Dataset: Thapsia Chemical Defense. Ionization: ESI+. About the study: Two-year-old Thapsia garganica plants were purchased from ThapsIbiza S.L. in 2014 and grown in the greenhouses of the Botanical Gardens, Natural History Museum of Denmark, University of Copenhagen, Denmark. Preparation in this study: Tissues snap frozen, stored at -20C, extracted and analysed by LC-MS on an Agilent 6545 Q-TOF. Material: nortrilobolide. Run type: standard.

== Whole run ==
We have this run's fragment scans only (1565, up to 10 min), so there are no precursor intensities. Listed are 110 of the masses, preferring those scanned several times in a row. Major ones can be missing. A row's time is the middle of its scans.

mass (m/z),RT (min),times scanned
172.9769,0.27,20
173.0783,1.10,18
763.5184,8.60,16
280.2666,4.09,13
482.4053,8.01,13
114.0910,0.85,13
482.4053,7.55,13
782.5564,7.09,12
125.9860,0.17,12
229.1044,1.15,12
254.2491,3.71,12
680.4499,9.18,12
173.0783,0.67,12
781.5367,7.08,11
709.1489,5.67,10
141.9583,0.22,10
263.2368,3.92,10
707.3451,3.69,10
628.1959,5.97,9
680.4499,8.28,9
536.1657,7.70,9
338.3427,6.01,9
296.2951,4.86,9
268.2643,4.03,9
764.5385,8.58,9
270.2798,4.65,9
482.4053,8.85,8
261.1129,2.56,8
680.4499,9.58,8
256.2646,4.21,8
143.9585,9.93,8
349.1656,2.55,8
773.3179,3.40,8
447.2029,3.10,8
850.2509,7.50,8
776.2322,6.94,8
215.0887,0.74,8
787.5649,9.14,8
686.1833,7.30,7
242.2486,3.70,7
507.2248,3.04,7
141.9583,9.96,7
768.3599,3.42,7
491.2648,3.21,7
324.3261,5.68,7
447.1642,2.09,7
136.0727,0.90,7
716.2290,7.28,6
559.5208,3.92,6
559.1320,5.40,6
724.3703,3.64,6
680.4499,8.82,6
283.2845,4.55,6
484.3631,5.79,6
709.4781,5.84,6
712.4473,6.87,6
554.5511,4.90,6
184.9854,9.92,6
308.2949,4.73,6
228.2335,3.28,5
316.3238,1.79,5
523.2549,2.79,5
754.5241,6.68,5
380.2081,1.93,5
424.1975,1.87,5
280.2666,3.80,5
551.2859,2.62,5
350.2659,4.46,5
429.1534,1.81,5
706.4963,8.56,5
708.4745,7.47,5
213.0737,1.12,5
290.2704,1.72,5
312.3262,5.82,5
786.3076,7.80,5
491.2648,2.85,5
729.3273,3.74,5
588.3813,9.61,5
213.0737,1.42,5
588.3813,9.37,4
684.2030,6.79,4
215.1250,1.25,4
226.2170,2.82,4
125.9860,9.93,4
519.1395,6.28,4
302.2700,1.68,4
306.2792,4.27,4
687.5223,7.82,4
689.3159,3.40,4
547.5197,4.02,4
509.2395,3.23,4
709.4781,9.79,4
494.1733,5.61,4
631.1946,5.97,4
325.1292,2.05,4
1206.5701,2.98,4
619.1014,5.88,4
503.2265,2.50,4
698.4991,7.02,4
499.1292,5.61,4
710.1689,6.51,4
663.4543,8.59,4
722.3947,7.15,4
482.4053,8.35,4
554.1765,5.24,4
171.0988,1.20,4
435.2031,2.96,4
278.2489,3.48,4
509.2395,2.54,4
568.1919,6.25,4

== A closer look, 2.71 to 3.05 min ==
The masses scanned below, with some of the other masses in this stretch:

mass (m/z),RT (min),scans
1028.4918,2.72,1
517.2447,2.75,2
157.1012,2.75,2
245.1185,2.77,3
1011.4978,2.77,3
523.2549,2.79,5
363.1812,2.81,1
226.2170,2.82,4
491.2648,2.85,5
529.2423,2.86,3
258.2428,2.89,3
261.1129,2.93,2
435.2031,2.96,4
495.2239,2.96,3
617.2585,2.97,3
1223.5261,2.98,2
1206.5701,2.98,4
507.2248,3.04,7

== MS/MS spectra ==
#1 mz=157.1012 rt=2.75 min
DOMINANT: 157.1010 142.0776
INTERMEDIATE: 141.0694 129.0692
The ion is C12H13+. Confidence 1.00.
Peaks:
129.0692 C10H9+ loss of C2H4
141.0694 C11H9+ loss of CH4
142.0776 C11H10+•
157.1010 precursor

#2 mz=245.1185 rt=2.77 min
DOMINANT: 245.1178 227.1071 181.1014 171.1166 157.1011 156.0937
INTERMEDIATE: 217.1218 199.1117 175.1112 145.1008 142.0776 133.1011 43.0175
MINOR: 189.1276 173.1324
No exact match. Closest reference: 3-hydroxy-3,5a,9-trimethyl-3a,4,5,9b-tetrahydrobenzo[g][1]benzofuran-2,8-dione, CC1=C2C3OC(=O)C(C)(O)C3CCC2(C)C=CC1=O ([M+H]+ 263.1278), shifted by -18.0106 (-H2O). That gives C15H17O3+. The link is tentative.
Peaks:
142.0776 C11H10+•
145.1008 C11H13+
156.0937 C12H12+•
157.1011 C12H13+ loss of C3H4O3
171.1166 C13H15+ loss of C2H2O3
175.1112 C12H15O+ loss of C3H2O2
181.1014 C14H13+ loss of CH2O2 + H2O
189.1276 C13H17O+ loss of C2O2
199.1117 C14H15O+ loss of CH2O2
217.1218 C14H17O2+ loss of CO
227.1071 C15H15O2+ loss of H2O
245.1178 precursor

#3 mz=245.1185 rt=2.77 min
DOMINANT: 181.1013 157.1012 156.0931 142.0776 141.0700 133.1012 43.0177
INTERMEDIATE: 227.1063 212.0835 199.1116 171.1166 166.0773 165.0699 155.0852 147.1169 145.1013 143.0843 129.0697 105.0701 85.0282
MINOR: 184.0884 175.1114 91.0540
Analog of Pterosin A (Cc1cc2c(c(C)c1CCO)C(=O)C(C)(CO)C2); mass difference -4.0313, -H4. Ion C15H17O3+, neutral C15H16O3. The scaffold is a hypothesis.
Peaks:
91.0540 C7H7+
105.0701 C8H9+
129.0697 C10H9+
133.1012 C10H13+
141.0700 C11H9+
142.0776 C11H10+•
143.0843 C11H11+
145.1013 C11H13+
155.0852 C12H11+ loss of C3H6O3
156.0931 C12H12+•
157.1012 C12H13+ loss of C3H4O3
165.0699 C13H9+
166.0773 C13H10+•
171.1166 C13H15+ loss of C2H2O3
181.1013 C14H13+ loss of CH2O2 + H2O
199.1116 C14H15O+ loss of CH2O2

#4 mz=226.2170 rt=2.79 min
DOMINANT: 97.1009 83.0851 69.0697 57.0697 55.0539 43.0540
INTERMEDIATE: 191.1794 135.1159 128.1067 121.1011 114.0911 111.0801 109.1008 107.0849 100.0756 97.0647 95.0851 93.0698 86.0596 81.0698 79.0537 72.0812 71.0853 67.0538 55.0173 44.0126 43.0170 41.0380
The ion is C14H28NO+. Confidence 1.00.
Peaks:
41.0380 C3H5+
43.0170 C2H3O+
43.0540 C3H7+
44.0126 CH2NO+
55.0173 C3H3O+
55.0539 C4H7+
57.0697 C4H9+
67.0538 C5H7+
69.0697 C5H9+
71.0853 C5H11+
72.0812 C4H10N+
79.0537 C6H7+
81.0698 C6H9+
83.0851 C6H11+
86.0596 C4H8NO+
93.0698 C7H9+
95.0851 C7H11+
97.0647 C6H9O+
97.1009 C7H13+
100.0756 C5H10NO+
107.0849 C8H11+
109.1008 C8H13+
111.0801 C7H11O+
114.0911 C6H12NO+
121.1011 C9H13+
128.1067 C7H14NO+ loss of C7H14
191.1794 C14H23+ loss of H2O + NH3

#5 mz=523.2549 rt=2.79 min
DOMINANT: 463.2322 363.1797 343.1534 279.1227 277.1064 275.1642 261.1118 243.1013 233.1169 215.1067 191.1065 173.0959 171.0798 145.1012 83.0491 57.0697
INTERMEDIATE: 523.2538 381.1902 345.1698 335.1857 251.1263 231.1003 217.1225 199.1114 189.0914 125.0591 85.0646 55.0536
Ion C27H39O10+, likely [M+H]+ of C27H38O10; structure open. Confidence 0.98.
Ranked candidates for C27H38O10 [M+H]+:
Trilobolide, CC=C(C)C(=O)OC1CC2C(=C1C)C1OC(=O)C(C)(O)C1(O)C(OC(=O)C(C)CC)CC2(C)OC(C)=O, p=26%
none of these, p=74%
Peaks:
55.0536 C4H7+
57.0697 C4H9+
83.0491 C5H7O+
85.0646 C5H9O+
125.0591 C7H9O2+
145.1012 C11H13+
171.0798 C12H11O+
173.0959 C12H13O+
189.0914 C12H13O2+
191.1065 C12H15O2+
199.1114 C14H15O+
215.1067 C14H15O2+
217.1225 C14H17O2+
231.1003 C14H15O3+
233.1169 C14H17O3+
243.1013 C15H15O3+
251.1263 C14H19O4+
261.1118 C15H17O4+
275.1642 C17H23O3+
277.1064 C15H17O5+
279.1227 C15H19O5+
335.1857 C19H27O5+
343.1534 C20H23O5+
345.1698 C20H25O5+
363.1797 C20H27O6+
381.1902 C20H29O7+
463.2322 C25H35O8+ loss of C2H4O2
523.2538 precursor

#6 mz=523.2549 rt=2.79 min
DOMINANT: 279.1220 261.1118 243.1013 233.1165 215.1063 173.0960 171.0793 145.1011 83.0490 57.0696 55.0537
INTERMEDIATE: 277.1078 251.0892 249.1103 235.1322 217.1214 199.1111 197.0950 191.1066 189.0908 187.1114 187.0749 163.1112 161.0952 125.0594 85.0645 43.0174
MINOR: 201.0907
Ion C27H39O10+, likely [M+H]+ of C27H38O10; structure open. Confidence 0.96.
Ranked candidates for C27H38O10 [M+H]+:
Trilobolide, CC=C(C)C(=O)OC1CC2C(=C1C)C1OC(=O)C(C)(O)C1(O)C(OC(=O)C(C)CC)CC2(C)OC(C)=O, p=26%
none of these, p=74%
Peaks:
43.0174 C2H3O+
55.0537 C4H7+
57.0696 C4H9+
83.0490 C5H7O+
85.0645 C5H9O+
125.0594 C7H9O2+
145.1011 C11H13+
161.0952 C11H13O+
163.1112 C11H15O+
171.0793 C12H11O+
173.0960 C12H13O+
187.0749 C12H11O2+
187.1114 C13H15O+
189.0908 C12H13O2+
191.1066 C12H15O2+
197.0950 C14H13O+
199.1111 C14H15O+
201.0907 C13H13O2+
215.1063 C14H15O2+
217.1214 C14H17O2+
233.1165 C14H17O3+
235.1322 C14H19O3+
243.1013 C15H15O3+
249.1103 C14H17O4+
251.0892 C13H15O5+
261.1118 C15H17O4+
277.1078 C15H17O5+
279.1220 C15H19O5+

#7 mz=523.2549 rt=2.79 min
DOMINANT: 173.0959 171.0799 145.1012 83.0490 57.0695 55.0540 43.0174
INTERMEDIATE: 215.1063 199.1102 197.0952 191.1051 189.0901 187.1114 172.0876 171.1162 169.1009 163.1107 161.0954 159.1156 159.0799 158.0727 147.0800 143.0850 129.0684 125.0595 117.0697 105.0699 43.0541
The ion is C27H39O10+. Confidence 1.00.
Peaks:
43.0174 C2H3O+
43.0541 C3H7+
55.0540 C4H7+
57.0695 C4H9+
83.0490 C5H7O+
105.0699 C8H9+
117.0697 C9H9+
125.0595 C7H9O2+
129.0684 C10H9+
143.0850 C11H11+
145.1012 C11H13+
147.0800 C10H11O+
158.0727 C11H10O+•
159.0799 C11H11O+
159.1156 C12H15+
161.0954 C11H13O+
163.1107 C11H15O+
169.1009 C13H13+
171.0799 C12H11O+
171.1162 C13H15+
173.0959 C12H13O+
187.1114 C13H15O+
189.0901 C12H13O2+
191.1051 C12H15O2+
197.0952 C14H13O+
199.1102 C14H15O+
215.1063 C14H15O2+

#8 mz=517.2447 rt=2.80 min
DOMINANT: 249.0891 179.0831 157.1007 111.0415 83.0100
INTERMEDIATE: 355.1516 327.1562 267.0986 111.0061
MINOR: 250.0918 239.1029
Tentative composition C28H37O9+. This scan alone may not settle the call. Some main peaks are unassigned, so the spectrum may be mixed.

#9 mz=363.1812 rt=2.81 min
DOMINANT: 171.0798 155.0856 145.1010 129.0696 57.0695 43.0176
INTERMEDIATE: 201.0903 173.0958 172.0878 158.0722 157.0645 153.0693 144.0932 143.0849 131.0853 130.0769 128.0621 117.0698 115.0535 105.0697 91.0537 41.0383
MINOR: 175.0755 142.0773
Ion C20H27O6+, likely [M+H]+ of C20H26O6; structure open. Confidence 0.78.
Peaks:
41.0383 C3H5+
43.0176 C2H3O+
57.0695 C4H9+
91.0537 C7H7+
105.0697 C8H9+
115.0535 C9H7+
117.0698 C9H9+
128.0621 C10H8+•
129.0696 C10H9+
130.0769 C10H10+•
131.0853 C10H11+
143.0849 C11H11+
144.0932 C11H12+•
145.1010 C11H13+
153.0693 C12H9+
155.0856 C12H11+
157.0645 C11H9O+
158.0722 C11H10O+•
171.0798 C12H11O+
172.0878 C12H12O+•
173.0958 C12H13O+
175.0755 C11H11O2+
201.0903 C13H13O2+

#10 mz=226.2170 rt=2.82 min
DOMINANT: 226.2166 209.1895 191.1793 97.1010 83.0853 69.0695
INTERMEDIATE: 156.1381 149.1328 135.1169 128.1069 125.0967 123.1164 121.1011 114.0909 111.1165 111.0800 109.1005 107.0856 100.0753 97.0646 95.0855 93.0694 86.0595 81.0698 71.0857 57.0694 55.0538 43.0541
Level 3: related to FA 18:1 amide, with -C4H8 (-56.0626 Da). Ion C14H28NO+, neutral C14H27NO. Likely change: C4H8 fewer (shorter chain).
Peaks:
55.0538 C4H7+
57.0694 C4H9+
69.0695 C5H9+
71.0857 C5H11+
81.0698 C6H9+
83.0853 C6H11+
86.0595 C4H8NO+
93.0694 C7H9+
95.0855 C7H11+
97.0646 C6H9O+
97.1010 C7H13+
100.0753 C5H10NO+
107.0856 C8H11+
109.1005 C8H13+
111.0800 C7H11O+
111.1165 C8H15+
114.0909 C6H12NO+
121.1011 C9H13+
123.1164 C9H15+
125.0967 C8H13O+
128.1069 C7H14NO+ loss of C7H14
149.1328 C11H17+
156.1381 C9H18NO+ loss of C5H10
191.1793 C14H23+ loss of H2O + NH3
209.1895 C14H25O+ loss of NH3
226.2166 precursor

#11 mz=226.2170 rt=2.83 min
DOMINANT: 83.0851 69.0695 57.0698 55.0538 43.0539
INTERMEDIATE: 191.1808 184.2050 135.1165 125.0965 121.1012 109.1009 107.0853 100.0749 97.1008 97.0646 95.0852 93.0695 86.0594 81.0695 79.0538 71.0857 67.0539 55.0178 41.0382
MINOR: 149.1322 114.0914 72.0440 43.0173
Ion C14H28NO+, likely [M+H]+ of C14H27NO; structure open. Confidence 0.88.
Peaks:
41.0382 C3H5+
43.0173 C2H3O+
43.0539 C3H7+
55.0178 C3H3O+
55.0538 C4H7+
57.0698 C4H9+
67.0539 C5H7+
69.0695 C5H9+
71.0857 C5H11+
72.0440 C3H6NO+
79.0538 C6H7+
81.0695 C6H9+
83.0851 C6H11+
86.0594 C4H8NO+
93.0695 C7H9+
95.0852 C7H11+
97.0646 C6H9O+
97.1008 C7H13+
100.0749 C5H10NO+
107.0853 C8H11+
109.1009 C8H13+
114.0914 C6H12NO+
121.1012 C9H13+
125.0965 C8H13O+
149.1322 C11H17+
184.2050 C12H26N+ loss of C2H2O

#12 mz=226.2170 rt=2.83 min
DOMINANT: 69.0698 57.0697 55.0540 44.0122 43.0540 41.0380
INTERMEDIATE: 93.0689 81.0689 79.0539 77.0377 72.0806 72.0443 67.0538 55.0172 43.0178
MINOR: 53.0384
The ion is C14H28NO+. Confidence 1.00.
Peaks:
41.0380 C3H5+
43.0178 C2H3O+
43.0540 C3H7+
44.0122 CH2NO+
53.0384 C4H5+
55.0172 C3H3O+
55.0540 C4H7+
57.0697 C4H9+
67.0538 C5H7+
69.0698 C5H9+
72.0443 C3H6NO+
72.0806 C4H10N+
77.0377 C6H5+
79.0539 C6H7+
81.0689 C6H9+
93.0689 C7H9+

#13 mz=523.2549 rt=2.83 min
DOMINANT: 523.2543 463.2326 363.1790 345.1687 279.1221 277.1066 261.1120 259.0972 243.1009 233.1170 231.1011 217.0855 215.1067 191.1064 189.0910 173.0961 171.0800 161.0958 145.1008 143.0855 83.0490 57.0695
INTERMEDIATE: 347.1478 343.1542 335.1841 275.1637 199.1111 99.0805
Ion C27H39O10+, likely [M+H]+ of C27H38O10; structure open. Confidence 0.94.
Ranked candidates for C27H38O10 [M+H]+:
Trilobolide, CC=C(C)C(=O)OC1CC2C(=C1C)C1OC(=O)C(C)(O)C1(O)C(OC(=O)C(C)CC)CC2(C)OC(C)=O, p=26%
none of these, p=74%
Peaks:
57.0695 C4H9+
83.0490 C5H7O+
99.0805 C6H11O+
143.0855 C11H11+
145.1008 C11H13+
161.0958 C11H13O+
171.0800 C12H11O+
173.0961 C12H13O+
189.0910 C12H13O2+
191.1064 C12H15O2+
199.1111 C14H15O+
215.1067 C14H15O2+
217.0855 C13H13O3+
231.1011 C14H15O3+
233.1170 C14H17O3+
243.1009 C15H15O3+
259.0972 C15H15O4+
261.1120 C15H17O4+
275.1637 C17H23O3+
277.1066 C15H17O5+
279.1221 C15H19O5+
335.1841 C19H27O5+
343.1542 C20H23O5+
345.1687 C20H25O5+
347.1478 C19H23O6+
363.1790 C20H27O6+
463.2326 C25H35O8+ loss of C2H4O2
523.2543 precursor

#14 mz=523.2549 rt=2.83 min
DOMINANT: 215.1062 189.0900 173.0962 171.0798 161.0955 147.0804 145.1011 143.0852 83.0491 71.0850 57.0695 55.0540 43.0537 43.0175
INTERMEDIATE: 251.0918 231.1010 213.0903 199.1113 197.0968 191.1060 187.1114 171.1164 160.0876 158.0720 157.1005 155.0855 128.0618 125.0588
The ion is C27H39O10+. Confidence 1.00.
Peaks:
43.0175 C2H3O+
43.0537 C3H7+
55.0540 C4H7+
57.0695 C4H9+
71.0850 C5H11+
83.0491 C5H7O+
125.0588 C7H9O2+
143.0852 C11H11+
145.1011 C11H13+
147.0804 C10H11O+
155.0855 C12H11+
157.1005 C12H13+
158.0720 C11H10O+•
160.0876 C11H12O+•
161.0955 C11H13O+
171.0798 C12H11O+
171.1164 C13H15+
173.0962 C12H13O+
187.1114 C13H15O+
189.0900 C12H13O2+
191.1060 C12H15O2+
197.0968 C14H13O+
199.1113 C14H15O+
213.0903 C14H13O2+
215.1062 C14H15O2+
231.1010 C14H15O3+
251.0918 C13H15O5+

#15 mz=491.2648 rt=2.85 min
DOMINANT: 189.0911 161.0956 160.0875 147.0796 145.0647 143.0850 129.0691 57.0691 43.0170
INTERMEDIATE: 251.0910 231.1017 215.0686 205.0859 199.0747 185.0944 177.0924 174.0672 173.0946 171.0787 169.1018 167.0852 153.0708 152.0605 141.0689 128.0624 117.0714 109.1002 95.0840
Ion C27H39O8+, likely [M+H]+ of C27H38O8; structure open. Confidence 0.79.
Peaks:
43.0170 C2H3O+
57.0691 C4H9+
109.1002 C8H13+
128.0624 C10H8+•
129.0691 C10H9+
141.0689 C11H9+
143.0850 C11H11+
145.0647 C10H9O+
147.0796 C10H11O+
160.0875 C11H12O+•
161.0956 C11H13O+
167.0852 C13H11+
169.1018 C13H13+
173.0946 C12H13O+
185.0944 C13H13O+
189.0911 C12H13O2+
199.0747 C13H11O2+
205.0859 C12H13O3+
215.0686 C13H11O3+
231.1017 C14H15O3+
251.0910 C13H15O5+

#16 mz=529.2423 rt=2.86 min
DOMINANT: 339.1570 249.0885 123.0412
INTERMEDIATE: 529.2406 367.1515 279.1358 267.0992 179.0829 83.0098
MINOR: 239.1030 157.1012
Tentative composition C27H38NaO9+. Confidence 0.57.
Ranked candidates for C27H38O9 [M+Na]+:
CC=C(C)C(=O)OC1C=C(C)C2C3OC(=O)C(C)(O)C3C(OC(=O)C(C)CC)CC(C)(OC(C)=O)C12, p=21%
none of these, p=79%
Peaks:
83.0098 C2H4NaO2+
123.0412 C5H8NaO2+
157.1012 C12H13+
239.1030 C14H16NaO2+
249.0885 C15H14NaO2+
367.1515 C20H24NaO5+
529.2406 precursor

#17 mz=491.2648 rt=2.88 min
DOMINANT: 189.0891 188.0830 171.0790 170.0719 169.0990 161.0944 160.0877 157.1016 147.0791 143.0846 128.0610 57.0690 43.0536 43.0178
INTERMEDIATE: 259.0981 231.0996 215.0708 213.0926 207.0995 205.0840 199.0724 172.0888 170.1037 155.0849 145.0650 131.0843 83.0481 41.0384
The ion is C27H39O8+. Confidence 0.93.
Peaks:
41.0384 C3H5+
43.0178 C2H3O+
43.0536 C3H7+
57.0690 C4H9+
83.0481 C5H7O+
128.0610 C10H8+•
131.0843 C10H11+
143.0846 C11H11+
145.0650 C10H9O+
147.0791 C10H11O+
155.0849 C12H11+
157.1016 C12H13+
160.0877 C11H12O+•
170.0719 C12H10O+•
171.0790 C12H11O+
188.0830 C12H12O2+•
205.0840 C12H13O3+
215.0708 C13H11O3+
231.0996 C14H15O3+

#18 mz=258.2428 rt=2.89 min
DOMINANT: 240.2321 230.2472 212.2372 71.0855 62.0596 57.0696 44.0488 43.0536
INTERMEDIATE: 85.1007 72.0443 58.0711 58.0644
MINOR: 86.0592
Ion C15H32NO2+, likely [M+H]+ of C15H31NO2; structure open. Confidence 0.90.
Ranked candidates for C15H31NO2 [M+H]+:
CCCCCCCCCCCCN(C=O)CCO (in silico), p=20%
none of these, p=80%
Peaks:
43.0536 C3H7+
44.0488 C2H6N+
57.0696 C4H9+
58.0644 C3H8N+
62.0596 C2H8NO+
71.0855 C5H11+
72.0443 C3H6NO+
85.1007 C6H13+
86.0592 C4H8NO+
212.2372 C14H30N+ loss of CH2O2
230.2472 C14H32NO+ loss of CO
240.2321 C15H30NO+ loss of H2O

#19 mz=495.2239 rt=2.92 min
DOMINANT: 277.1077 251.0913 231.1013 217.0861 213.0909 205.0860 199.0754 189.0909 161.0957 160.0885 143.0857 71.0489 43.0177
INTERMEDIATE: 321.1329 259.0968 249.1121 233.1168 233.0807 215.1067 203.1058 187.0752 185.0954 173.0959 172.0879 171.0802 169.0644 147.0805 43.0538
Fragments with one fitting formula: 143.0857 C11H11+, 43.0538 C3H7+, 43.0177 C2H3O+. Ranked ion formulas (unconfirmed): C25H35O10+ 0.24. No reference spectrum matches.

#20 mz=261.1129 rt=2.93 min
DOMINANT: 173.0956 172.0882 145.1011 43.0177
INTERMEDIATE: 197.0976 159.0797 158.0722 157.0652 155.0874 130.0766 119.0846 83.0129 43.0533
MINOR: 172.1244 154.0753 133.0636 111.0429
The ion is C15H17O4+. Confidence 1.00.
Peaks:
43.0177 C2H3O+
43.0533 C3H7+
83.0129 C4H3O2+
111.0429 C6H7O2+
119.0846 C9H11+
133.0636 C9H9O+
145.1011 C11H13+
157.0652 C11H9O+
158.0722 C11H10O+•
159.0797 C11H11O+
172.0882 C12H12O+•
173.0956 C12H13O+ loss of C3H4O3

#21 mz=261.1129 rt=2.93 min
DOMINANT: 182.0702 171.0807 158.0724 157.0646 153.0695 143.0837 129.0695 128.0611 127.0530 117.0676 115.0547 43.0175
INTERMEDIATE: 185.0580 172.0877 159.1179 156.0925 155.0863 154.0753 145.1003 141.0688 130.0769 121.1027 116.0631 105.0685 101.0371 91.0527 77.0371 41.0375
Ion C15H17O4+, likely [M+H]+ of C15H16O4; structure open. Confidence 0.96.
Peaks:
41.0375 C3H5+
43.0175 C2H3O+
105.0685 C8H9+
115.0547 C9H7+
127.0530 C10H7+
128.0611 C10H8+•
129.0695 C10H9+
130.0769 C10H10+•
141.0688 C11H9+
145.1003 C11H13+
153.0695 C12H9+
155.0863 C12H11+
156.0925 C12H12+•
157.0646 C11H9O+
158.0724 C11H10O+•
171.0807 C12H11O+ loss of C3H6O3
172.0877 C12H12O+•
185.0580 C12H9O2+ loss of C3H8O2

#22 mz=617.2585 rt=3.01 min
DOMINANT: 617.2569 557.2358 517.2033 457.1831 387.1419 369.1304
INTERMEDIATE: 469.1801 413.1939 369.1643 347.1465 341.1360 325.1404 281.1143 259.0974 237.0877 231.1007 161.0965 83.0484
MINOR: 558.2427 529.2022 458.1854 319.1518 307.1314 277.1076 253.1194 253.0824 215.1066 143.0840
[M+Na]+ of C30H42O12, probably CC=C(C)C(=O)OC1C(C)=C2C(C1OC(=O)CCC)C(C)(OC(C)=O)CC(OC(=O)CCC)C1(O)C2OC(=O)C1(C)O. Confidence 0.71.
Ranked candidates for C30H42O12 [M+Na]+:
CC=C(C)C(=O)OC1C(C)=C2C(C1OC(=O)CCC)C(C)(OC(C)=O)CC(OC(=O)CCC)C1(O)C2OC(=O)C1(C)O, p=71%
none of these, p=29%
Peaks:
83.0484 C5H7O+
161.0965 C11H13O+
215.1066 C14H15O2+
231.1007 C14H15O3+
237.0877 C14H14NaO2+
253.0824 C14H14NaO3+
253.1194 C15H18NaO2+
259.0974 C15H15O4+
277.1076 C15H17O5+
281.1143 C16H18NaO3+
369.1643 C20H26NaO5+
469.1801 C24H30NaO8+
617.2569 precursor

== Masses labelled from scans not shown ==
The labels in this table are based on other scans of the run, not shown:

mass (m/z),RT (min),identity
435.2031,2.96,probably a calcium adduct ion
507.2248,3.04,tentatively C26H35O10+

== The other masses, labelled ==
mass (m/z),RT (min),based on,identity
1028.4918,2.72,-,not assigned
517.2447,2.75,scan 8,tentatively C28H37O9+ (the spectrum may be mixed)
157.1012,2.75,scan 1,C12H13+
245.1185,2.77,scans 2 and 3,C15H17O3+
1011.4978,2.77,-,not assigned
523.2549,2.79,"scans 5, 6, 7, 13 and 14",probably C27H38O10 [M+H]+
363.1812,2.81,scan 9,probably C20H26O6 [M+H]+
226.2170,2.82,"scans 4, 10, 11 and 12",probably C14H27NO [M+H]+
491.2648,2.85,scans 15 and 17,probably C27H38O8 [M+H]+
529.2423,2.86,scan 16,tentatively C27H38NaO9+
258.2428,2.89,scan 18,probably C15H31NO2 [M+H]+
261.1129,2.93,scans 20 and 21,probably C15H16O4 [M+H]+
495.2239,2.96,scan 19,not assigned
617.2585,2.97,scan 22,"likely CC=C(C)C(=O)OC1C(C)=C2C(C1OC(=O)CCC)C(C)(OC(C)=O)CC(OC(=O)CCC)C1(O)C2OC(=O)C1(C)O, C30H42O12 [M+Na]+"
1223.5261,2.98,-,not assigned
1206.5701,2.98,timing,probably [2M+NH4]+ of the molecule that gives 617.2585 (C30H42O12)

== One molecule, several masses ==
- At 2.97 min, 2 masses probably come from one molecule, likely CC=C(C)C(=O)OC1C(C)=C2C(C1OC(=O)CCC)C(C)(OC(C)=O)CC(OC(=O)CCC)C1(O)C2OC(=O)C1(C)O (C30H42O12): 617.2585 [M+Na]+ and 1206.5701 [2M+NH4]+.